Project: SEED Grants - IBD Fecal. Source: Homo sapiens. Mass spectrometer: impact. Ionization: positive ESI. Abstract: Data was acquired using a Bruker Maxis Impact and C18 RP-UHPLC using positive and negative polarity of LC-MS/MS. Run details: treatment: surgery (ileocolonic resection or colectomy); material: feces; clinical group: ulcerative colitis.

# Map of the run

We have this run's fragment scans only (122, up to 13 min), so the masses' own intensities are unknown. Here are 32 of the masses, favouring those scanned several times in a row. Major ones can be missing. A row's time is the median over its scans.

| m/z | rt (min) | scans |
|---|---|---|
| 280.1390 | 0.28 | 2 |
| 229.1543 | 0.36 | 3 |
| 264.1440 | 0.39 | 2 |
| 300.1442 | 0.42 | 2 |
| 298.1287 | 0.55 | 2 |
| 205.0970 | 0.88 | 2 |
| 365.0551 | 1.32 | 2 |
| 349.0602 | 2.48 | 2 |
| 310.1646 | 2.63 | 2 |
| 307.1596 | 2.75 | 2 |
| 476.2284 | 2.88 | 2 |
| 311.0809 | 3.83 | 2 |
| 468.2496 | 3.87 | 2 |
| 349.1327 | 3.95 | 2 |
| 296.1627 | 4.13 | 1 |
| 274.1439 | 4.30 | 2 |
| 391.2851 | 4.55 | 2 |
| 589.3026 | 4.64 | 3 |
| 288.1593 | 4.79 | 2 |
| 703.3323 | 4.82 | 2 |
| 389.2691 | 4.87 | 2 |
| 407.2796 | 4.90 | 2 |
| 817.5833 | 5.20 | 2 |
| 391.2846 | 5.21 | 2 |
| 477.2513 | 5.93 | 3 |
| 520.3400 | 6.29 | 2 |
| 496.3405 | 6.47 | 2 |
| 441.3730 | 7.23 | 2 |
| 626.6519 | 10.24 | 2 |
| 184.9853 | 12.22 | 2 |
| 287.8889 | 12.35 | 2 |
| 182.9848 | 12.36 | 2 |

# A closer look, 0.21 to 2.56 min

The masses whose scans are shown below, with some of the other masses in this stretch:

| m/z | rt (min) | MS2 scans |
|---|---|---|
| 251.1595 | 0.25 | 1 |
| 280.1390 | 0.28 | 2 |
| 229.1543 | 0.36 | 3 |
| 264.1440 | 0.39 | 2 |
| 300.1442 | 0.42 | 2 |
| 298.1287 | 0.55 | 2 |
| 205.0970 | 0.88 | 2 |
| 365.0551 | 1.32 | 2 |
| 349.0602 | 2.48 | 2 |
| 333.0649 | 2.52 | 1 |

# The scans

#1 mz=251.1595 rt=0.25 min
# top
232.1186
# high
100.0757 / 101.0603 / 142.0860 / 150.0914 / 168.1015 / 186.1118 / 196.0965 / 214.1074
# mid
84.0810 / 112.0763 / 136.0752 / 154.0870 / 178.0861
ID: Ion C10H23N2O5+, likely [M+H]+ of C10H22N2O5; structure open. A better scan would help confirm this.
Peaks: 84.0810 = C5H10N+ (C5H13NO5 lost); 100.0757 = C5H10NO+ (C5H13NO4 lost); 101.0603 = C5H9O2+ (C5H14N2O3 lost); 112.0763 = C6H10NO+; 136.0752 = C8H10NO+; 142.0860 = C7H12NO2+; 150.0914 = C9H12NO+; 154.0870 = C8H12NO2+; 168.1015 = C9H14NO2+; 186.1118 = C9H16NO3+
Structure candidates for C10H22N2O5 [M+H]+, most likely first: NCCCCNCC(=O)C(O)C(O)C(O)CO (in silico) 0.07; NCCCCNCC1(O)OCC(O)C(O)C1O (in silico) 0.05; NCCCCNC(C=O)C(O)C(O)C(O)CO (in silico) 0.03; other 0.85

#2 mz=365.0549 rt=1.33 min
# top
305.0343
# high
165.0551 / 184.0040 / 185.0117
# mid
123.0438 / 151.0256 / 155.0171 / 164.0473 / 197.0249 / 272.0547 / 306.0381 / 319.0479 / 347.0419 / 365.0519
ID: Ion C14H13N4O6S+, likely [M+H]+ of C14H12N4O6S; structure open.
Peaks: 123.0438 = C7H7O2+; 151.0256 = C5H3N4O2+; 164.0473 = C9H8O3+•; 165.0551 = C9H9O3+ (C5H4N4O3S lost); 197.0249 = C7H7N3O2S+•; 305.0343 = C12H9N4O4S+ (C2H4O2 lost); 365.0519 = C14H13N4O6S+ precursor

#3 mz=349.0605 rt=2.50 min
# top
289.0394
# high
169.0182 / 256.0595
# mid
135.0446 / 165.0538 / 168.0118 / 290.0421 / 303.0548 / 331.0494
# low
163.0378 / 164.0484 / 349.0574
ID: Ion C14H13N4O5S+, likely [M+H]+ of C14H12N4O5S; structure open.
Peaks: 135.0446 = C8H7O2+; 165.0538 = C9H9O3+ (C5H4N4O2S lost); 168.0118 = C7H6NO2S+ (C7H7N3O3 lost); 169.0182 = C5H5N4OS+ (C9H8O4 lost); 289.0394 = C12H9N4O3S+ (C2H4O2 lost); 303.0548 = C13H11N4O3S+ (CH2O2 lost); 331.0494 = C14H11N4O4S+ (H2O lost); 349.0574 = C14H13N4O5S+ precursor

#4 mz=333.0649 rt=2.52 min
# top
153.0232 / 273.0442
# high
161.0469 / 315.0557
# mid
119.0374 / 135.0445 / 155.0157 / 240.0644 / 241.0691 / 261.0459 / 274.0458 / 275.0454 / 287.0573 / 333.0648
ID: Precursor loses C2H4O2 to 273.0442. Ranked ion formulas (unconfirmed): C14H13N4O4S+ 0.26.

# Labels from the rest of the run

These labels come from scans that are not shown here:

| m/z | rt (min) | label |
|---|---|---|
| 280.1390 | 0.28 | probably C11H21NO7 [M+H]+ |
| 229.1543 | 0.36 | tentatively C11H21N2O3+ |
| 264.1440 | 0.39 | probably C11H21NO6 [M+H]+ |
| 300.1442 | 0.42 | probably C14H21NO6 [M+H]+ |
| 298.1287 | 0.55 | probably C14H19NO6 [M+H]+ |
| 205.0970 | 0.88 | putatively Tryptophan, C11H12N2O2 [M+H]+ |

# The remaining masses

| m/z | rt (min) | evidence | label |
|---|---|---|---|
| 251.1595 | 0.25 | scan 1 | probably C10H22N2O5 [M+H]+ |
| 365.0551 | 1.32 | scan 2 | probably C14H12N4O6S [M+H]+ |
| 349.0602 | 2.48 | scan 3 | probably C14H12N4O5S [M+H]+ |
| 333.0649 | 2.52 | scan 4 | unknown |